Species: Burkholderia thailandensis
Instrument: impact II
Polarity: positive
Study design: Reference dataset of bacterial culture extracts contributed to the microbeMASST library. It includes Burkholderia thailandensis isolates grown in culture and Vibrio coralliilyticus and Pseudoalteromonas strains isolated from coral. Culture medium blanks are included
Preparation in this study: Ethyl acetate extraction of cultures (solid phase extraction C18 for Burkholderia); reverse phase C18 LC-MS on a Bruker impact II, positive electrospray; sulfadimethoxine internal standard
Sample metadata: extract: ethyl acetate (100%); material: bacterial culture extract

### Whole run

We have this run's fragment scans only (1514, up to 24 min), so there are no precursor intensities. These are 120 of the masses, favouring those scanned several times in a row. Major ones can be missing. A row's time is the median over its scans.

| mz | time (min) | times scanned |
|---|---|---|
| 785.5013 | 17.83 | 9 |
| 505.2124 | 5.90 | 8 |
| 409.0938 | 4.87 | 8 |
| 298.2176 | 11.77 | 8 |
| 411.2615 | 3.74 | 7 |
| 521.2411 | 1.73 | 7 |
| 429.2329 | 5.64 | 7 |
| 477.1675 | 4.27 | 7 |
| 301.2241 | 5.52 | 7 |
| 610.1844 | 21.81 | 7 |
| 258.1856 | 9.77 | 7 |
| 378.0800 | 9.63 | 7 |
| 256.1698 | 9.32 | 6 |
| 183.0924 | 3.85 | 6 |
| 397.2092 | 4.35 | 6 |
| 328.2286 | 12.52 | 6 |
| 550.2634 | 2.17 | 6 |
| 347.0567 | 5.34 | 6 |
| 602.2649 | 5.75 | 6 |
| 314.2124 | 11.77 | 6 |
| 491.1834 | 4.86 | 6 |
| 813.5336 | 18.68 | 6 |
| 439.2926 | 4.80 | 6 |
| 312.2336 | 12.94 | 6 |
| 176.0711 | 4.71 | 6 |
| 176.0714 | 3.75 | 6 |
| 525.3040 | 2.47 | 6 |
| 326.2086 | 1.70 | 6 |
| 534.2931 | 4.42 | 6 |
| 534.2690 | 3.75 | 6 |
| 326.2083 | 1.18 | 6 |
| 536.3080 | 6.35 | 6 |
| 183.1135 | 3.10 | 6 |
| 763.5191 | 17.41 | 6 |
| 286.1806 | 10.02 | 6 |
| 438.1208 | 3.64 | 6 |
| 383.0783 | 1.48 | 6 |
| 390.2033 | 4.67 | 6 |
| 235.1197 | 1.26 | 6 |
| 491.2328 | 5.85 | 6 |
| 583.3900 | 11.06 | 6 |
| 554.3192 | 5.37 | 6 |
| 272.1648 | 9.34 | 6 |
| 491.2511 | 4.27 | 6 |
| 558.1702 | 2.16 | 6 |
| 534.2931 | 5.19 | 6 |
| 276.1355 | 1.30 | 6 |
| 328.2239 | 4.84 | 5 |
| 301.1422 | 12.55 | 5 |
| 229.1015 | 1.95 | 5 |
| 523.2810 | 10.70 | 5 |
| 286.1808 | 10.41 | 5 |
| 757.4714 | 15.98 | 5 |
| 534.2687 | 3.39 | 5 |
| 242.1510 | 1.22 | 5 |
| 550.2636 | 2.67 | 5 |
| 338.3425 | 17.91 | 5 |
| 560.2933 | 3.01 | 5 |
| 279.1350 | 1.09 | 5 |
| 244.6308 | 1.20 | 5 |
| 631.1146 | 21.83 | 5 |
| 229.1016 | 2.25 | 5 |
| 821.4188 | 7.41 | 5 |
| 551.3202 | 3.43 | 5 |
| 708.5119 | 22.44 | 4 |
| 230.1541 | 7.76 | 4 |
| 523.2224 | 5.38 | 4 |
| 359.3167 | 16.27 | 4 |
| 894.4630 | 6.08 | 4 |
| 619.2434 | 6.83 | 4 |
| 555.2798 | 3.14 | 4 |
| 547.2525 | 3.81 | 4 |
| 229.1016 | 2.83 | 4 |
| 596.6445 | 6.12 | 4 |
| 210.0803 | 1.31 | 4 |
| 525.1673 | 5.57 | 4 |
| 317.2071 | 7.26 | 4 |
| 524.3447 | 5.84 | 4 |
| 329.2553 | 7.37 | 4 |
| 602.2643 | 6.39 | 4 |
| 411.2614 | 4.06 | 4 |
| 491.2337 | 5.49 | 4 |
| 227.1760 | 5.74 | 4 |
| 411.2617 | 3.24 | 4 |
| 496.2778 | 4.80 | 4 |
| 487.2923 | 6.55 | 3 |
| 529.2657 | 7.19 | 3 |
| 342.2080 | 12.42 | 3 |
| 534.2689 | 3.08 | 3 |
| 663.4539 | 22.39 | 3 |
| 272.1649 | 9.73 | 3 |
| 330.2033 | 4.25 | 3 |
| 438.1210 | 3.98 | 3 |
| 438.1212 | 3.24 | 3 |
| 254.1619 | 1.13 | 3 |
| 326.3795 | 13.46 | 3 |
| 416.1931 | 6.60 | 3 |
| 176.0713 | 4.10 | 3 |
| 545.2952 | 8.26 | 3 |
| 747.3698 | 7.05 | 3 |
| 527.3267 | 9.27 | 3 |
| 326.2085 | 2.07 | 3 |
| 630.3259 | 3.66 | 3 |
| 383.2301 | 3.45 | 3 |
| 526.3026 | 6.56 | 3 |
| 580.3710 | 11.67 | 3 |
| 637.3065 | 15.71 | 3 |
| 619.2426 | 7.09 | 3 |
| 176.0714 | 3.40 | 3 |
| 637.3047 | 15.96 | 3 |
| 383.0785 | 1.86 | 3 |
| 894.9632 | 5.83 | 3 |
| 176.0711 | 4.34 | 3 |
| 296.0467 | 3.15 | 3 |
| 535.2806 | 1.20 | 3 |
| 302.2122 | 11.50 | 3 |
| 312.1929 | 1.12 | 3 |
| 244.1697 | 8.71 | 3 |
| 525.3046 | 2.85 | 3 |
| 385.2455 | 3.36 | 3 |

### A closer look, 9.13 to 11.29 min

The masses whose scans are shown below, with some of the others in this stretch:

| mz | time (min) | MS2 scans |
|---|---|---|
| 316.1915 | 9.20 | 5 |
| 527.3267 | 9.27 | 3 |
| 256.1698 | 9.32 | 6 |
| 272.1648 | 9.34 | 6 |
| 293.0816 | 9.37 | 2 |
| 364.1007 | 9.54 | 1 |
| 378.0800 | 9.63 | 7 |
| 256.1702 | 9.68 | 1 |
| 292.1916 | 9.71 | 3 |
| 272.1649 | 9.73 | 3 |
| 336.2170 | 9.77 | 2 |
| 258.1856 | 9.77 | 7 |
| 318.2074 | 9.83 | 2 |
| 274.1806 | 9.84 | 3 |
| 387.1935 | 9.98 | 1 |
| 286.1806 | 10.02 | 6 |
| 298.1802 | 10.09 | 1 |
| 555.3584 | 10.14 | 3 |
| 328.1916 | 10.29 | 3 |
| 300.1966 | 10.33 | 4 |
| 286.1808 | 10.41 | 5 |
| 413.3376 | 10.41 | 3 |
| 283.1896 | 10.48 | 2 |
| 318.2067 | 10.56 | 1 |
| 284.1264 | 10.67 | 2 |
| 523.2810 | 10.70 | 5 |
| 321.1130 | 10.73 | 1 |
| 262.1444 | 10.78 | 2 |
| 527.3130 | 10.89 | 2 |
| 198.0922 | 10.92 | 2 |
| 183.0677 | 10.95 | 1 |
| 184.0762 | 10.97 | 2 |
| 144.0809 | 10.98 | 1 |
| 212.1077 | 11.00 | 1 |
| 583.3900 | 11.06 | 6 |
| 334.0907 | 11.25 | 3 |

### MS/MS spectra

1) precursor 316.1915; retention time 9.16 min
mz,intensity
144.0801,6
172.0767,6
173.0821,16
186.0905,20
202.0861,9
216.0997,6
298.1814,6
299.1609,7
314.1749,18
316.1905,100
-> C19H26NO3+; most likely C19H25NO3 as [M+H]+. No structure assigned.

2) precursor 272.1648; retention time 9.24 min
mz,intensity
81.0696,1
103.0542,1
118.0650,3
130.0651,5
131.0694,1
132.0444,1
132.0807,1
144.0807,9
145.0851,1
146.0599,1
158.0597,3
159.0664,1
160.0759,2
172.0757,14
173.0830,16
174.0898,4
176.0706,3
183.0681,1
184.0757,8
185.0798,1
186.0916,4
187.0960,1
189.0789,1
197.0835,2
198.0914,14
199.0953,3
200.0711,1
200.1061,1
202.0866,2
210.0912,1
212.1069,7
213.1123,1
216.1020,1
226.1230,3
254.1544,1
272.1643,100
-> Level 2: HMHQ-N-oxide:db | C17H21NO2 | [M+H]+ | CCCCC=CCc1c(C)c(O)c2ccccc2[n+]1[O-] A positional isomer or stereoisomer could give the same spectrum.
Annotated peaks:
  272.1643 = C17H22NO2+ precursor
  254.1544 = C17H20NO+ (H2O lost)
  226.1230 = C15H16NO+ (C2H6O lost)
  216.1020 = C13H14NO2+ (C4H8 lost)
  212.1069 = C14H14NO+ (C3H8O lost)
  210.0912 = C14H12NO+
  202.0866 = C12H12NO2+ (C5H10 lost)
  200.1061 = C13H14NO+ (C4H8O lost)
  200.0711 = C12H10NO2+ (C5H12 lost)
  198.0914 = C13H12NO+ (C4H10O lost)
  197.0835 = C13H11NO+•
  186.0916 = C12H12NO+ (C5H10O lost)
  184.0757 = C12H10NO+ (C5H12O lost)
  176.0706 = C10H10NO2+ (C7H12 lost)
  173.0830 = C11H11NO+•
  172.0757 = C11H10NO+
  160.0759 = C10H10NO+
  158.0597 = C10H8NO+
  146.0599 = C9H8NO+
  144.0807 = C10H10N+
  132.0807 = C9H10N+
  132.0444 = C8H6NO+
  130.0651 = C9H8N+
  118.0650 = C8H8N+
  103.0542 = C8H7+
  81.0696 = C6H9+

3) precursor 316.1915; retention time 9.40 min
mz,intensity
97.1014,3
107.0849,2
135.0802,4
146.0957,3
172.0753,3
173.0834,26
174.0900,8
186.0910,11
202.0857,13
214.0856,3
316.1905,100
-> C19H26NO3+; most likely C19H25NO3 as [M+H]+. No structure assigned. Estimated probability 0.85. Likely class: Quinolines and derivatives.
Annotated peaks:
  316.1905 = C19H26NO3+ precursor
  214.0856 = C13H12NO2+
  202.0857 = C12H12NO2+
  186.0910 = C12H12NO+
  173.0834 = C11H11NO+•
  172.0753 = C11H10NO+
  146.0957 = C10H12N+
  135.0802 = C9H11O+
  107.0849 = C8H11+
  97.1014 = C7H13+

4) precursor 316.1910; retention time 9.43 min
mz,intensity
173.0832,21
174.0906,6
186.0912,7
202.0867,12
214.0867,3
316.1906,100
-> C19H26NO3+; most likely C19H25NO3 as [M+H]+. No structure assigned. Estimated probability 0.86.
Annotated peaks:
  316.1906 = C19H26NO3+ precursor
  214.0867 = C13H12NO2+
  202.0867 = C12H12NO2+
  186.0912 = C12H12NO+
  174.0906 = C11H12NO+
  173.0832 = C11H11NO+•

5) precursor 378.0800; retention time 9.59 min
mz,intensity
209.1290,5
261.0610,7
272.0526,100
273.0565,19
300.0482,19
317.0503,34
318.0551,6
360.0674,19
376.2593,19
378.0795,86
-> Losses from the precursor: H2O to 360.0674. Ranked ion formulas (unconfirmed): C12H16N3O11+ 0.36.

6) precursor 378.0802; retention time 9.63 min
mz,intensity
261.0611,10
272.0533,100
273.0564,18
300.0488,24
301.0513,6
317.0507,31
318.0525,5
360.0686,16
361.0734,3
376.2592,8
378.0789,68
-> Losses from the precursor: H2O to 360.0686. Ranked ion formulas (unconfirmed): C12H16N3O11+ 0.23.

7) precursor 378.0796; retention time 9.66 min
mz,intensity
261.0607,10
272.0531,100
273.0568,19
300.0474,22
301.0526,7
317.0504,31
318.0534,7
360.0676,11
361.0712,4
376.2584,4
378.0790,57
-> Losses from the precursor: H2O to 360.0676. Ranked ion formulas (unconfirmed): C15H17NNaO9+ 0.75; C21H16NO4S+ 0.23. If right, neutral C15H17NO9, [M+Na]+. Under C15H17NNaO9+: fragments: 360.0676 C15H15NNaO8+, 300.0474 C13H11NNaO6+, 272.0531 C12H11NNaO5+, 261.0607 C10H13O8+.

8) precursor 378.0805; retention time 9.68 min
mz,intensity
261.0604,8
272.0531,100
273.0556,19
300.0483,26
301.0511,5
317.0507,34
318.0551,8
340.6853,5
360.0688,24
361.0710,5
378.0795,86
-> Losses from the precursor: H2O to 360.0688. Ranked ion formulas (unconfirmed): C21H16NO4S+ 0.47.

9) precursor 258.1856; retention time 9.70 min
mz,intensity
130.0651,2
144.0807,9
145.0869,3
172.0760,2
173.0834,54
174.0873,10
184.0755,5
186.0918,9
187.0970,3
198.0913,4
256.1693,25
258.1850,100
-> Likely HMHQ, CCCCCCCc1[nH]c2ccccc2c(=O)c1C (C17H23NO, [M+H]+). Estimated probability 0.81.
Structure candidates for C17H23NO [M+H]+, most likely first:
  HMHQ, CCCCCCCc1[nH]c2ccccc2c(=O)c1C (81%)
  not listed (19%)
Annotated peaks:
  258.1850 = C17H24NO+ precursor
  186.0918 = C12H12NO+ (C5H12 lost)
  173.0834 = C11H11NO+•
  144.0807 = C10H10N+
  130.0651 = C9H8N+

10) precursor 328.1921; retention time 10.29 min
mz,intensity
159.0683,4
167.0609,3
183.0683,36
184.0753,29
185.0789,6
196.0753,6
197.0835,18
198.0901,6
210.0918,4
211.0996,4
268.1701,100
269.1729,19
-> Composition C20H26NO3+; not identified further. Estimated probability 0.99.
Annotated peaks:
  268.1701 = C18H22NO+ (C2H4O2 lost)
  198.0901 = C13H12NO+
  197.0835 = C13H11NO+•
  196.0753 = C13H10NO+
  184.0753 = C12H10NO+
  183.0683 = C12H9NO+•

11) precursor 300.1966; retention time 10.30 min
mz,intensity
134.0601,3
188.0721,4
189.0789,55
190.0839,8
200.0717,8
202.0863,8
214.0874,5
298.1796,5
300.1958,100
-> C19H26NO2+; most likely C19H25NO2 as [M+H]+. No structure assigned. Estimated probability 0.97. Likely class: Quinolines and derivatives.
Structure candidates for C19H25NO2 [M+H]+, most likely first:
  1-hydroxy-3-methyl-2-[(E)-non-2-enyl]quinolin-4-one, CCCCCCC=CCc1c(C)c(=O)c2ccccc2n1O (19%)
  CCCCCCC=CCc1[nH]c2cccc(O)c2c(=O)c1C (in silico) (3%)
  not listed (78%)
Annotated peaks:
  300.1958 = C19H26NO2+ precursor
  214.0874 = C13H12NO2+ (C6H14 lost)
  202.0863 = C12H12NO2+ (C7H14 lost)
  200.0717 = C12H10NO2+
  189.0789 = C11H11NO2+•
  188.0721 = C11H10NO2+
  134.0601 = C8H8NO+

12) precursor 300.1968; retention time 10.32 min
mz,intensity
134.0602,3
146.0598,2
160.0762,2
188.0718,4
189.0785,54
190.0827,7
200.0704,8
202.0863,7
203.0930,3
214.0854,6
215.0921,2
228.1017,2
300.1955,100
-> C19H26NO2+; most likely C19H25NO2 as [M+H]+. No structure assigned. Estimated probability 0.99. Likely class: Quinolines and derivatives.
Annotated peaks:
  300.1955 = C19H26NO2+ precursor
  228.1017 = C14H14NO2+ (C5H12 lost)
  214.0854 = C13H12NO2+ (C6H14 lost)
  202.0863 = C12H12NO2+ (C7H14 lost)
  200.0704 = C12H10NO2+
  189.0785 = C11H11NO2+•
  188.0718 = C11H10NO2+
  160.0762 = C10H10NO+
  134.0602 = C8H8NO+

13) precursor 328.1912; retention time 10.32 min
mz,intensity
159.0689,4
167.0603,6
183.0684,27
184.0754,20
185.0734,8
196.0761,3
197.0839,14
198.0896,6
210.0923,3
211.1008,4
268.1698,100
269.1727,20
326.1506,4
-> Composition C20H26NO3+; not identified further. Estimated probability 0.99.
Annotated peaks:
  268.1698 = C18H22NO+ (C2H4O2 lost)
  197.0839 = C13H11NO+•
  184.0754 = C12H10NO+
  183.0684 = C12H9NO+•

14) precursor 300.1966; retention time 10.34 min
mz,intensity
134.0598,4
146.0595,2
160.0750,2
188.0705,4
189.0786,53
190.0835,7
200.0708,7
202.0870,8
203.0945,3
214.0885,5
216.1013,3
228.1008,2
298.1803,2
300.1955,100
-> C19H26NO2+; most likely C19H25NO2 as [M+H]+. No structure assigned. Estimated probability 0.99. Likely class: Quinolines and derivatives.
Annotated peaks:
  300.1955 = C19H26NO2+ precursor
  216.1013 = C13H14NO2+ (C6H12 lost)
  202.0870 = C12H12NO2+ (C7H14 lost)
  200.0708 = C12H10NO2+
  189.0786 = C11H11NO2+•
  188.0705 = C11H10NO2+
  160.0750 = C10H10NO+
  134.0598 = C8H8NO+

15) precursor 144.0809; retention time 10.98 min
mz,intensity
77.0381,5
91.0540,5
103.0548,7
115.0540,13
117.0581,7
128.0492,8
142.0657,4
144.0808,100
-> Composition C10H10N+; not identified further. Estimated probability 1.00.
Annotated peaks:
  144.0808 = C10H10N+ precursor
  128.0492 = C9H6N+ (CH4 lost)
  117.0581 = C8H7N+•
  115.0540 = C9H7+ (CH3N lost)
  103.0548 = C8H7+ (C2H3N lost)
  91.0540 = C7H7+ (C3H3N lost)
  77.0381 = C6H5+ (C4H5N lost)

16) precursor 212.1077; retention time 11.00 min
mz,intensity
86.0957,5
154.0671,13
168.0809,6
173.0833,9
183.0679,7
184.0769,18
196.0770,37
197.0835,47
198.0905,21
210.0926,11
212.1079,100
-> Formula C14H13NO ([M+H]+), rings plus double bonds: 9. No structure assigned.
Annotated peaks:
  212.1079 = C14H14NO+ precursor
  198.0905 = C13H12NO+ (CH2 lost)
  197.0835 = C13H11NO+•
  196.0770 = C13H10NO+ (CH4 lost)
  184.0769 = C12H10NO+ (C2H4 lost)
  183.0679 = C12H9NO+•
  173.0833 = C11H11NO+•
  168.0809 = C12H10N+ (C2H4O lost)

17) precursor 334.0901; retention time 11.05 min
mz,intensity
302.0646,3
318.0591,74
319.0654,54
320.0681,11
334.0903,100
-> C20H16NO2S+; most likely C20H15NO2S as [M+H]+. No structure assigned. Estimated probability 0.97.
Annotated peaks:
  334.0903 = C20H16NO2S+ precursor
  319.0654 = C19H13NO2S+•
  318.0591 = C19H12NO2S+ (CH4 lost)
  302.0646 = C19H12NOS+ (CH4O lost)

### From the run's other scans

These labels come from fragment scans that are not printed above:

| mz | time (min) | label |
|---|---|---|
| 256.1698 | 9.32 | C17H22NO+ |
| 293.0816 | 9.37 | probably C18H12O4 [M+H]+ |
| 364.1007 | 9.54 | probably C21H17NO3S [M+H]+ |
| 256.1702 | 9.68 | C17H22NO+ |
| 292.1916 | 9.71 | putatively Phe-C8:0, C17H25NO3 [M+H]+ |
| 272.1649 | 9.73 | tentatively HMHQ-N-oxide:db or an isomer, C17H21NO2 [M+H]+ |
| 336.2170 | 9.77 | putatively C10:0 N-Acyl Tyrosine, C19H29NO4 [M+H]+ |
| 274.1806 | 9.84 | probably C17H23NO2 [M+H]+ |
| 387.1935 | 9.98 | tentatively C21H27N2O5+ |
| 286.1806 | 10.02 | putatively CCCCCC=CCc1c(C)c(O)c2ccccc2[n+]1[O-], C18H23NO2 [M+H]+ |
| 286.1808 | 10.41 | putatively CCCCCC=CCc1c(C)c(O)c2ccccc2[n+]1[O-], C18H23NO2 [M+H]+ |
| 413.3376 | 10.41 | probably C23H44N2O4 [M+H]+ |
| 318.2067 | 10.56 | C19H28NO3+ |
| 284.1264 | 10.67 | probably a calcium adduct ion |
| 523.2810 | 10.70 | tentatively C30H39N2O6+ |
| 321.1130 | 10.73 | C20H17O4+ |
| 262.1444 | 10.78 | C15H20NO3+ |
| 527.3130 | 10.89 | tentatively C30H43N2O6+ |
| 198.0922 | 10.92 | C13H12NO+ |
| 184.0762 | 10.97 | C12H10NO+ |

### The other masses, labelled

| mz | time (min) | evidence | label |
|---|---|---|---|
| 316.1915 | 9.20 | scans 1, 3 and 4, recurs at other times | probably C19H25NO3 [M+H]+ (perhaps background, or a peak's tail) |
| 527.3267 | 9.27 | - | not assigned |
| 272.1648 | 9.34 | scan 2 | putatively HMHQ-N-oxide:db, C17H21NO2 [M+H]+ |
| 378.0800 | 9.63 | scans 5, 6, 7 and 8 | not assigned |
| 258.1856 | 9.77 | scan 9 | likely HMHQ, C17H23NO [M+H]+ |
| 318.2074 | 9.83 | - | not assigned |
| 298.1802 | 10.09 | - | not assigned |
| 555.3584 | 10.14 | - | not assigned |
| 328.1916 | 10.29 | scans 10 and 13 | C20H26NO3+ |
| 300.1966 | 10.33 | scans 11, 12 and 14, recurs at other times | probably C19H25NO2 [M+H]+ (perhaps background, or a peak's tail) |
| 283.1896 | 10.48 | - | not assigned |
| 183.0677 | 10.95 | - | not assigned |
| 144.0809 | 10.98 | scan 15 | C10H10N+ |
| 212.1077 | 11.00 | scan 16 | probably C14H13NO [M+H]+ |
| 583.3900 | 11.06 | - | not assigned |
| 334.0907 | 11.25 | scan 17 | probably C20H15NO2S [M+H]+ |